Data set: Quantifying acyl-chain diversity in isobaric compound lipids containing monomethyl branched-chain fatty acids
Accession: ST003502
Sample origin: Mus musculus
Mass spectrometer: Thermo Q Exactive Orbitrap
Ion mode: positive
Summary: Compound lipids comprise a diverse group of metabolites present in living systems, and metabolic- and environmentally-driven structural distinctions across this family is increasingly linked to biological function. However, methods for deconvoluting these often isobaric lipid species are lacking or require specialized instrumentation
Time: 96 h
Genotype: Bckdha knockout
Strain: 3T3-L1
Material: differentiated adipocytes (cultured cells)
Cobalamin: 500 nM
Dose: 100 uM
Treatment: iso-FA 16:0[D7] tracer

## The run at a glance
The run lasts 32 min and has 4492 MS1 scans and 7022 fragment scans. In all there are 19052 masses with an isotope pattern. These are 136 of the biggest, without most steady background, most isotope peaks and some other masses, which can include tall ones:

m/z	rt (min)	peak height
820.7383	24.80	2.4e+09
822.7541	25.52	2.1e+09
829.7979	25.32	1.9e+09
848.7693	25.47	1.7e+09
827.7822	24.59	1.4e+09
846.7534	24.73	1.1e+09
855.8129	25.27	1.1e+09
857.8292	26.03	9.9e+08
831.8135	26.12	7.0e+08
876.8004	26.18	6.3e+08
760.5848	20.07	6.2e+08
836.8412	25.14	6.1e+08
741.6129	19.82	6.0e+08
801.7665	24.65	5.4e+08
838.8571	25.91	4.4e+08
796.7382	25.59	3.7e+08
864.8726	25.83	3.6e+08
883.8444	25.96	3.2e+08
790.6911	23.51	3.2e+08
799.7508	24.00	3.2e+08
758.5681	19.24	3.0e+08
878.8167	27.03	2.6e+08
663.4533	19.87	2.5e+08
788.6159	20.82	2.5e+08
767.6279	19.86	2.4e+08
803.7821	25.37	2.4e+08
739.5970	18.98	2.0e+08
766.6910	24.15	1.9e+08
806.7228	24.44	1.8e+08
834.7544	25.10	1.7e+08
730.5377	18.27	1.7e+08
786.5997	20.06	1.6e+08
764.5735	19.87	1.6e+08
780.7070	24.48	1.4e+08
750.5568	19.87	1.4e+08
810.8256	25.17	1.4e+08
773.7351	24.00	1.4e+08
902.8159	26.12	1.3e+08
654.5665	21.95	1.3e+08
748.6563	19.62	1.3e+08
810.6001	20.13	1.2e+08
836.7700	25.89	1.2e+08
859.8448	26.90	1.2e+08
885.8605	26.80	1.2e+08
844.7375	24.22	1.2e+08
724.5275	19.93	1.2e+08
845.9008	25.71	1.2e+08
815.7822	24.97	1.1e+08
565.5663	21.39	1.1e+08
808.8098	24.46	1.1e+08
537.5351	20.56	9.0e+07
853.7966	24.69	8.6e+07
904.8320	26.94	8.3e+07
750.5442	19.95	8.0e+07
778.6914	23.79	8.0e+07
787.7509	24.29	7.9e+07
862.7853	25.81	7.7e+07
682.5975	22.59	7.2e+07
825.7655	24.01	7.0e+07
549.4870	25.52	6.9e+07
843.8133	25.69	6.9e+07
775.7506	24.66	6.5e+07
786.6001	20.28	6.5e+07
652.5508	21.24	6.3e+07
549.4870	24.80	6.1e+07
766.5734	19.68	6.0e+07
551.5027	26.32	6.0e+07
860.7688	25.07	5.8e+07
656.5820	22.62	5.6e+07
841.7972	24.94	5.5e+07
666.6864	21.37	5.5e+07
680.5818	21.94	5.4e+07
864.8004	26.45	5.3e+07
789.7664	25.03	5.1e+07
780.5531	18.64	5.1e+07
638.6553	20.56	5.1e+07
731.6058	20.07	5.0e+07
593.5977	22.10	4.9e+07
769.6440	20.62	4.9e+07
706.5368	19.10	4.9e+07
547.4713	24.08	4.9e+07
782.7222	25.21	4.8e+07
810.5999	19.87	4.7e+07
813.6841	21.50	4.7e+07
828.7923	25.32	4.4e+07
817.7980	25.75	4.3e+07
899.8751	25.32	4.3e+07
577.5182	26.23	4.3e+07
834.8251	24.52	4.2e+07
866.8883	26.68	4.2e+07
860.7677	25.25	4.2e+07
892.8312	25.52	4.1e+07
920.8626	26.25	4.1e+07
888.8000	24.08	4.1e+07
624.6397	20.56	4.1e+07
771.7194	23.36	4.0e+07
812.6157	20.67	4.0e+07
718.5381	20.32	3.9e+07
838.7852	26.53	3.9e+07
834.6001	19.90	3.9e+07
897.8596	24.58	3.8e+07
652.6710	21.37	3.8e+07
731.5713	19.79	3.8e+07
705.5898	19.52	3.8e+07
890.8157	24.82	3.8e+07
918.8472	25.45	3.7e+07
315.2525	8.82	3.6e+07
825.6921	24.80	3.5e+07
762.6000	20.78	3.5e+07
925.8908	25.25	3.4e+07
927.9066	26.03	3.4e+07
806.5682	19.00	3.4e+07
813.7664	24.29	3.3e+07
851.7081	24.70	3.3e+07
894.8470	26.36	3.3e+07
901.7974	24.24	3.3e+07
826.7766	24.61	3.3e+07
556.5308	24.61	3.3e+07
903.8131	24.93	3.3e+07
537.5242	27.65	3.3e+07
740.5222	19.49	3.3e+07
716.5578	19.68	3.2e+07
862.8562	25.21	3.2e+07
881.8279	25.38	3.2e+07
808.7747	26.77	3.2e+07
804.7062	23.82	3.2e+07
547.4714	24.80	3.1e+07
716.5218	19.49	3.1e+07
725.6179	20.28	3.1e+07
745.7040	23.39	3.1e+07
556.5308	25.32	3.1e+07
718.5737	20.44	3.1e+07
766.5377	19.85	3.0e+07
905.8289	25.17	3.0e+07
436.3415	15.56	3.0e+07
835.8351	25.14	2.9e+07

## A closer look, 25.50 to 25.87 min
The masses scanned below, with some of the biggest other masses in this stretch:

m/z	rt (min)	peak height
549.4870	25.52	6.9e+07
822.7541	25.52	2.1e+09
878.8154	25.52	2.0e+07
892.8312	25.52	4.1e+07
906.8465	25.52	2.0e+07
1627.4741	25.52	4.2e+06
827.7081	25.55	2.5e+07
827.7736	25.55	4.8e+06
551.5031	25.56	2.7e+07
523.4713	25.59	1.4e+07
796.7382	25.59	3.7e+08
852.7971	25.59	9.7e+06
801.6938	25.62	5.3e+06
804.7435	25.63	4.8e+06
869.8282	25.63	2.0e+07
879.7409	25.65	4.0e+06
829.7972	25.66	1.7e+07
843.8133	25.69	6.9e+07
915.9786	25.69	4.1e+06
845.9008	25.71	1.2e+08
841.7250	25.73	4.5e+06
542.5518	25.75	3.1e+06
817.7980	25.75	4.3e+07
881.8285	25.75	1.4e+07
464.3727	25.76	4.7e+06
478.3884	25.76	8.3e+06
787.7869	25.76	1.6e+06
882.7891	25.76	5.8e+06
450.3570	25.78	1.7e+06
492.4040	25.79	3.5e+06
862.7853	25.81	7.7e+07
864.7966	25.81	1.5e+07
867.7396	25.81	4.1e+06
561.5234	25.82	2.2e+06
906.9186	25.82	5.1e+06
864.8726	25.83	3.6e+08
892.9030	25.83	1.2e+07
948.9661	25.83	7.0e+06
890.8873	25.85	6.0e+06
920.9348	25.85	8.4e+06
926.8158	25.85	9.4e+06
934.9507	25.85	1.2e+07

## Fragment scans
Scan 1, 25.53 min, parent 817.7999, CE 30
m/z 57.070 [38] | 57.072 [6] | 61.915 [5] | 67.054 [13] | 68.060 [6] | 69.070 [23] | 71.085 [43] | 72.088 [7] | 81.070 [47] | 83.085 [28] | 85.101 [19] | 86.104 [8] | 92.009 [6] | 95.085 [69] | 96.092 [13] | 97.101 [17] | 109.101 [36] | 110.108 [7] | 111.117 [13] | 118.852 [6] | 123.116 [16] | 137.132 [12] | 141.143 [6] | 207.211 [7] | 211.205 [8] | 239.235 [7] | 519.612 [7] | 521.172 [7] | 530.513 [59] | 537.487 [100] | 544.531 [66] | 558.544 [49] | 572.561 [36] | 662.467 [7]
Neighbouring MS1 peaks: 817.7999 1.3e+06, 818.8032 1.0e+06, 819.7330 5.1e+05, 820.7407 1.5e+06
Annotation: Small ions: 137.132 C10H17+, 123.116 C9H15+, 111.117 C8H15+, 109.101 C8H13+, 97.101 C7H13+, 95.085 C7H11+, 85.101 C6H13+, 83.085 C6H11+, 81.070 C6H9+, 71.085 C5H11+, 69.070 C5H9+, 67.054 C5H7+, 57.070 C4H9+.

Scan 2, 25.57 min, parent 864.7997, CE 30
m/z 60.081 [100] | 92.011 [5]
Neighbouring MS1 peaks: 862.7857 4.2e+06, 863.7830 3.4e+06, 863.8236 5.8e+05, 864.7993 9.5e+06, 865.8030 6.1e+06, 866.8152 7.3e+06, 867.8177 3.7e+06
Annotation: Tentative composition C54H106NO6+.

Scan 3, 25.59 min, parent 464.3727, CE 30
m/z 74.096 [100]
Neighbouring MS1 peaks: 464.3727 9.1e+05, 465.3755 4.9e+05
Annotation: Tentative composition C28H50NO4+.
Peaks: m/z 74.096 C4H12N+

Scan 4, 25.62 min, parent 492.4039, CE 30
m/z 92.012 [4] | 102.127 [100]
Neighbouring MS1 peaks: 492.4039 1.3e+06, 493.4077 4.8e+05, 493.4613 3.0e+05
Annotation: Tentative composition C30H54NO4+.

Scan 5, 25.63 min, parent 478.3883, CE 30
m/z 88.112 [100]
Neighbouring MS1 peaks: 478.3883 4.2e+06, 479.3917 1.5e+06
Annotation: Ion formula C29H52NO4+; adduct and structure open. A better scan would help confirm this.
Peaks: m/z 88.112 C5H14N+

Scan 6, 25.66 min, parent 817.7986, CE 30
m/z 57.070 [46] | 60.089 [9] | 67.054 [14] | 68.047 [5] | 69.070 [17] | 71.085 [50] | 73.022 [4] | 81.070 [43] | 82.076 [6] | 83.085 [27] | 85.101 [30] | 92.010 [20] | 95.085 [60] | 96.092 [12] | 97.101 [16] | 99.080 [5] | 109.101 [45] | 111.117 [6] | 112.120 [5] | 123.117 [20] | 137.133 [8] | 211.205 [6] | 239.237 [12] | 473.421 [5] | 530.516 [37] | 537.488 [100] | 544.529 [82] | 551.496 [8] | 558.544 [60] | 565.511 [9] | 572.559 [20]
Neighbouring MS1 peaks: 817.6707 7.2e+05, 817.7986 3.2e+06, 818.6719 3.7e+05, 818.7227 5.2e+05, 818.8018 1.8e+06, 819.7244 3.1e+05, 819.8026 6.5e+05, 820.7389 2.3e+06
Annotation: Small ions: 137.133 C10H17+, 123.117 C9H15+, 111.117 C8H15+, 109.101 C8H13+, 99.080 C6H11O+, 97.101 C7H13+, 95.085 C7H11+, 85.101 C6H13+, 83.085 C6H11+, 81.070 C6H9+, 71.085 C5H11+, 69.070 C5H9+, 67.054 C5H7+, 57.070 C4H9+.

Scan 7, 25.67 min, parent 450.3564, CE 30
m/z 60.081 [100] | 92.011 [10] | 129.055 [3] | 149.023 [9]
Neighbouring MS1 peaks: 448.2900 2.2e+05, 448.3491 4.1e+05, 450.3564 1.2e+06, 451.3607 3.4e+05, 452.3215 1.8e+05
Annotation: Ion formula C27H48NO4+; adduct and structure open. A better scan would help confirm this.
Peaks: m/z 60.081 C3H10N+ | m/z 149.023 C8H5O3+

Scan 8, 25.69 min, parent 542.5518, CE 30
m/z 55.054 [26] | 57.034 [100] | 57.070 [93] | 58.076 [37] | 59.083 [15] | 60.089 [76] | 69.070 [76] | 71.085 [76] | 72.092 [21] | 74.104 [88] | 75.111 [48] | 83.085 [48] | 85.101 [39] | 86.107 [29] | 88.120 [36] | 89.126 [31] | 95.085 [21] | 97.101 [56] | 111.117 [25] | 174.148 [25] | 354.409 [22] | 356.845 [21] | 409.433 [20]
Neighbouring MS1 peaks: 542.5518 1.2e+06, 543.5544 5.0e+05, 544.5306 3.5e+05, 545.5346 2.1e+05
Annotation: Small ions: 174.148 C9H20NO2+, 111.117 C8H15+, 97.101 C7H13+, 95.085 C7H11+, 85.101 C6H13+, 83.085 C6H11+, 71.085 C5H11+, 69.070 C5H9+, 57.070 C4H9+, 57.034 C3H5O+, 55.054 C4H7+.

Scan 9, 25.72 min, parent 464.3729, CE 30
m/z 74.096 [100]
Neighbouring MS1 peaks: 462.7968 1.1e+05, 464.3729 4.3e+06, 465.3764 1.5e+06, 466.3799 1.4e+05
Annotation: Tentative composition C28H50NO4+.
Peaks: m/z 74.096 C4H12N+

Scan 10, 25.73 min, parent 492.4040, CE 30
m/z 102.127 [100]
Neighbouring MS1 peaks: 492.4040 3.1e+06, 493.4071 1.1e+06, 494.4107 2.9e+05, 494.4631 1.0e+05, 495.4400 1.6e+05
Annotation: Tentative composition C30H54NO4+.

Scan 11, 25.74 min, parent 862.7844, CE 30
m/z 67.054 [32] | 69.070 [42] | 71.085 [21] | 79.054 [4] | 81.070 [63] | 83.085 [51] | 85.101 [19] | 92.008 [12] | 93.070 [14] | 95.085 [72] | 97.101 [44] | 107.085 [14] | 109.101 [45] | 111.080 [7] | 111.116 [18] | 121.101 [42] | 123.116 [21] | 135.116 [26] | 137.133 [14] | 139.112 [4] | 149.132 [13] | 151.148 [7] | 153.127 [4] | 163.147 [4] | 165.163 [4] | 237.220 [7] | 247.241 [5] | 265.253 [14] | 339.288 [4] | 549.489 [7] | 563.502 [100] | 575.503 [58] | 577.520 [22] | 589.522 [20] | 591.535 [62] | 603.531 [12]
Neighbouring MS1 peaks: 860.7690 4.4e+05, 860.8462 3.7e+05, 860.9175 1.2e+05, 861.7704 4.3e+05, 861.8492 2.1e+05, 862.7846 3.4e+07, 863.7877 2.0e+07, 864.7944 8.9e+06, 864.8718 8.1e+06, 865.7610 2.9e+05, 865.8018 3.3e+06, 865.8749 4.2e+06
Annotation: triacylglycerol; TG 51:2; C54H100O6; [M+NH4]+.
Peaks: m/z 67.054 C5H7+ | m/z 69.070 C5H9+ | m/z 71.085 C5H11+ | m/z 81.070 C6H9+ | m/z 83.085 C6H11+ | m/z 85.101 C6H13+ | m/z 93.070 C7H9+ | m/z 95.085 C7H11+ | m/z 97.101 C7H13+ | m/z 107.085 C8H11+ | m/z 109.101 C8H13+ | m/z 111.080 C7H11O+ | m/z 111.116 C8H15+ | m/z 121.101 C9H13+ | m/z 123.116 C9H15+ | m/z 135.116 C10H15+ | m/z 137.133 C10H17+ | m/z 149.132 C11H17+ | m/z 151.148 C11H19+ | m/z 153.127 C10H17O+ | m/z 163.147 C12H19+ | m/z 237.220 C16H29O+ | m/z 247.241 C18H31+ | m/z 265.253 C18H33O+ | m/z 563.502 C36H67O4+ | m/z 575.503 C37H67O4+ | m/z 591.535 C38H71O4+ | m/z 603.531 C39H71O4+

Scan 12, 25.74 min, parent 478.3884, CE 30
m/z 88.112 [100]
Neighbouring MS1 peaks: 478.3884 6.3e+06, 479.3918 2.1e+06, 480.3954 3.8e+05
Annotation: Tentative composition C29H52NO4+.
Peaks: m/z 88.112 C5H14N+

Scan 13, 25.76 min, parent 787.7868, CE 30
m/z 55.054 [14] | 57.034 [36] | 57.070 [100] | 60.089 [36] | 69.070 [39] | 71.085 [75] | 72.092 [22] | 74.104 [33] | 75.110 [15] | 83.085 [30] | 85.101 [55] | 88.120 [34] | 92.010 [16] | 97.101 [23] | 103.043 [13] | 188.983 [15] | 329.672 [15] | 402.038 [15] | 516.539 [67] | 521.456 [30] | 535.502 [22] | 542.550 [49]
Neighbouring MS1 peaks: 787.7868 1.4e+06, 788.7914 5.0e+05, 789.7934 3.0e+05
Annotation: Small ions: 97.101 C7H13+, 85.101 C6H13+, 83.085 C6H11+, 71.085 C5H11+, 69.070 C5H9+, 57.070 C4H9+, 57.034 C3H5O+, 55.054 C4H7+.

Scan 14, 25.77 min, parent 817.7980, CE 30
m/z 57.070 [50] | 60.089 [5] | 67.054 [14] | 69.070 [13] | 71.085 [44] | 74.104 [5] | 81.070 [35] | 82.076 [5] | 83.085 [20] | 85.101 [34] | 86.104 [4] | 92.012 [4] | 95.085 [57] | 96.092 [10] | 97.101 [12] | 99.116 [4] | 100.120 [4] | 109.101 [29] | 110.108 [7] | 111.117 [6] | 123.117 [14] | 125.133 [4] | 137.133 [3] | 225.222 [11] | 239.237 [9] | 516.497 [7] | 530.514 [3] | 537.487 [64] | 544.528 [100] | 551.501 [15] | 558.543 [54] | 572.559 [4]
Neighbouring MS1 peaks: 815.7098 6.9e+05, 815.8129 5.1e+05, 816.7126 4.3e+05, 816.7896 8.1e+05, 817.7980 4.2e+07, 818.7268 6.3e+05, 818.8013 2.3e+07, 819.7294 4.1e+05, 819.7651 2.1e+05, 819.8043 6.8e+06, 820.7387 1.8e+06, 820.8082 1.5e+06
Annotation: Small ions: 123.117 C9H15+, 111.117 C8H15+, 109.101 C8H13+, 97.101 C7H13+, 95.085 C7H11+, 85.101 C6H13+, 83.085 C6H11+, 81.070 C6H9+, 71.085 C5H11+, 69.070 C5H9+, 67.054 C5H7+, 57.070 C4H9+.

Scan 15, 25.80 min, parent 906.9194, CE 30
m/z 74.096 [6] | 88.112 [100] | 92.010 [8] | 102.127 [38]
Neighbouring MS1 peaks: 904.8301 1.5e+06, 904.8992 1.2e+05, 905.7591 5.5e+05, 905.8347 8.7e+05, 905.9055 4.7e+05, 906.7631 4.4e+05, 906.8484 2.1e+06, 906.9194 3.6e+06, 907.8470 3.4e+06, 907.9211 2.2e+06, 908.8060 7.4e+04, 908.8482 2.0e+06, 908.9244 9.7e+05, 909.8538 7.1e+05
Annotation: Small ions: 102.127 C6H16N+, 88.112 C5H14N+, 74.096 C4H12N+.

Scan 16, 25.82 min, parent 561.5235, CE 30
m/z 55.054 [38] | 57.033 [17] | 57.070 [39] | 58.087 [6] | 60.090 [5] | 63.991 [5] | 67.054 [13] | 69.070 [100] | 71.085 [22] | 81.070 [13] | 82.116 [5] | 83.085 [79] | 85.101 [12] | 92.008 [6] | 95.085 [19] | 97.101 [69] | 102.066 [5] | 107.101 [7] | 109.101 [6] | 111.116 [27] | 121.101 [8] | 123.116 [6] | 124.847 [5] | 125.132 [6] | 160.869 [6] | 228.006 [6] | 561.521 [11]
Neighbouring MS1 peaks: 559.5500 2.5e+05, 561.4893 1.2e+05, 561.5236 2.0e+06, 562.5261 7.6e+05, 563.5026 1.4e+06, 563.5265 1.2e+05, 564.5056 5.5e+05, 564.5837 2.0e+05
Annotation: Ranked ion formulas (unconfirmed): C37H69O3+, score 0.90. If C37H69O3+: fragments: 125.132 C9H17+, 123.116 C9H15+, 121.101 C9H13+, 111.116 C8H15+, 109.101 C8H13+, 97.101 C7H13+, 95.085 C7H11+, 85.101 C6H13+, 83.085 C6H11+, 81.070 C6H9+, 71.085 C5H11+, 69.070 C5H9+, 67.054 C5H7+, 57.070 C4H9+, 57.033 C3H5O+, 55.054 C4H7+.

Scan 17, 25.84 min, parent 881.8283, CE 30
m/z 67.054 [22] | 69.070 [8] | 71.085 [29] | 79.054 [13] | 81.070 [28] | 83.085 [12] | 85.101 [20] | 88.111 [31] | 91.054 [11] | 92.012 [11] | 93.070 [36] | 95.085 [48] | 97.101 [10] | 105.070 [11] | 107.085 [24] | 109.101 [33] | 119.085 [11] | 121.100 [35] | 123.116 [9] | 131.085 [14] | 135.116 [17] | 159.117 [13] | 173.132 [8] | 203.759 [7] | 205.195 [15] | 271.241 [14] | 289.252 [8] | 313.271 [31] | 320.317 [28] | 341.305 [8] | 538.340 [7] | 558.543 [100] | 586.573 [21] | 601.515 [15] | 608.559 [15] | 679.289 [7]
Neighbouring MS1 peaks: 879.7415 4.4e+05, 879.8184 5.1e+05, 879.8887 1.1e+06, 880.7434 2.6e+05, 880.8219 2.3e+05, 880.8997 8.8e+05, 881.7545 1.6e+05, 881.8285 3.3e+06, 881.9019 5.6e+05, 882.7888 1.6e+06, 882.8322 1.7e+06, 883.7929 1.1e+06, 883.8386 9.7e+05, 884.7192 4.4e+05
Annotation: Small ions: 173.132 C13H17+, 159.117 C12H15+, 135.116 C10H15+, 131.085 C10H11+, 123.116 C9H15+, 121.100 C9H13+, 119.085 C9H11+, 109.101 C8H13+, 107.085 C8H11+, 105.070 C8H9+, 97.101 C7H13+, 95.085 C7H11+, 93.070 C7H9+, 91.054 C7H7+, 88.111 C5H14N+, 85.101 C6H13+, 83.085 C6H11+, 81.070 C6H9+, 79.054 C6H7+, 71.085 C5H11+, 69.070 C5H9+, 67.054 C5H7+.

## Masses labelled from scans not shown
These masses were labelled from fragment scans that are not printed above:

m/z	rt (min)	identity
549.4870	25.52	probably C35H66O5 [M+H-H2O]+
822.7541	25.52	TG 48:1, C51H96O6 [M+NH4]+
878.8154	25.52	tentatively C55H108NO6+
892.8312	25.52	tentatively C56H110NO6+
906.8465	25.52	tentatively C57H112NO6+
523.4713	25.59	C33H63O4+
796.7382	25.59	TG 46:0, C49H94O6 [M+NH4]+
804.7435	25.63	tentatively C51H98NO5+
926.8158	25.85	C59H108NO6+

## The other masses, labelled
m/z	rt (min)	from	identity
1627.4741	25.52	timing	probably [2M+NH4]+ of the molecule that gives 822.7541 (TG 48:1)
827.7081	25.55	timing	probably [M+Na]+ of the molecule that gives 822.7541 (TG 48:1)
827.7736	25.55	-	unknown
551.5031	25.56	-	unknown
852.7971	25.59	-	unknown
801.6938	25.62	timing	probably [M+Na]+ of the molecule that gives 796.7382 (TG 46:0)
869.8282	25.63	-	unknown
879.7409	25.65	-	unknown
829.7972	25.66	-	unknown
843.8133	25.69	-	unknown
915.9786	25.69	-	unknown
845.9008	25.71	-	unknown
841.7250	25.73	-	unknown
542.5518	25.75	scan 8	unknown
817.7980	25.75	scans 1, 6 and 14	unknown
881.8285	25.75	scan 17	unknown
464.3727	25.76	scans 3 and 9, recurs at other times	tentatively C28H50NO4+ (perhaps background, or a peak's tail)
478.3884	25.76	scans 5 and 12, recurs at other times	probably C29H52NO4+ (perhaps background, or a peak's tail)
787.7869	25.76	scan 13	unknown
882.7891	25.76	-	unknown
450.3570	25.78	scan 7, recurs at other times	probably C27H48NO4+ (perhaps background, or a peak's tail)
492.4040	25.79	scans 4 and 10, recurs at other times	tentatively C30H54NO4+ (perhaps background, or a peak's tail)
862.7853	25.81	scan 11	TG 51:2, C54H100O6 [M+NH4]+
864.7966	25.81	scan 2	tentatively C54H106NO6+
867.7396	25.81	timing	probably [M+Na]+ of the molecule that gives 862.7853 (TG 51:2)
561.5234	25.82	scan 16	unknown
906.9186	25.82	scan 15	unknown
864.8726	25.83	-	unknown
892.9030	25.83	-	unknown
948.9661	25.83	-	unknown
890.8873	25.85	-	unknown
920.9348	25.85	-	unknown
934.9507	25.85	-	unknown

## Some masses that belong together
- At 25.52 min, 3 masses probably come from one molecule, TG 48:1 (C51H96O6): 822.7541 [M+NH4]+, 827.7081 [M+Na]+ and 1627.4741 [2M+NH4]+.
- At 25.59 min, 2 masses probably come from one molecule, TG 46:0 (C49H94O6): 796.7382 [M+NH4]+ and 801.6938 [M+Na]+.
- At 25.81 min, 2 masses probably come from one molecule, TG 51:2 (C54H100O6): 862.7853 [M+NH4]+ and 867.7396 [M+Na]+.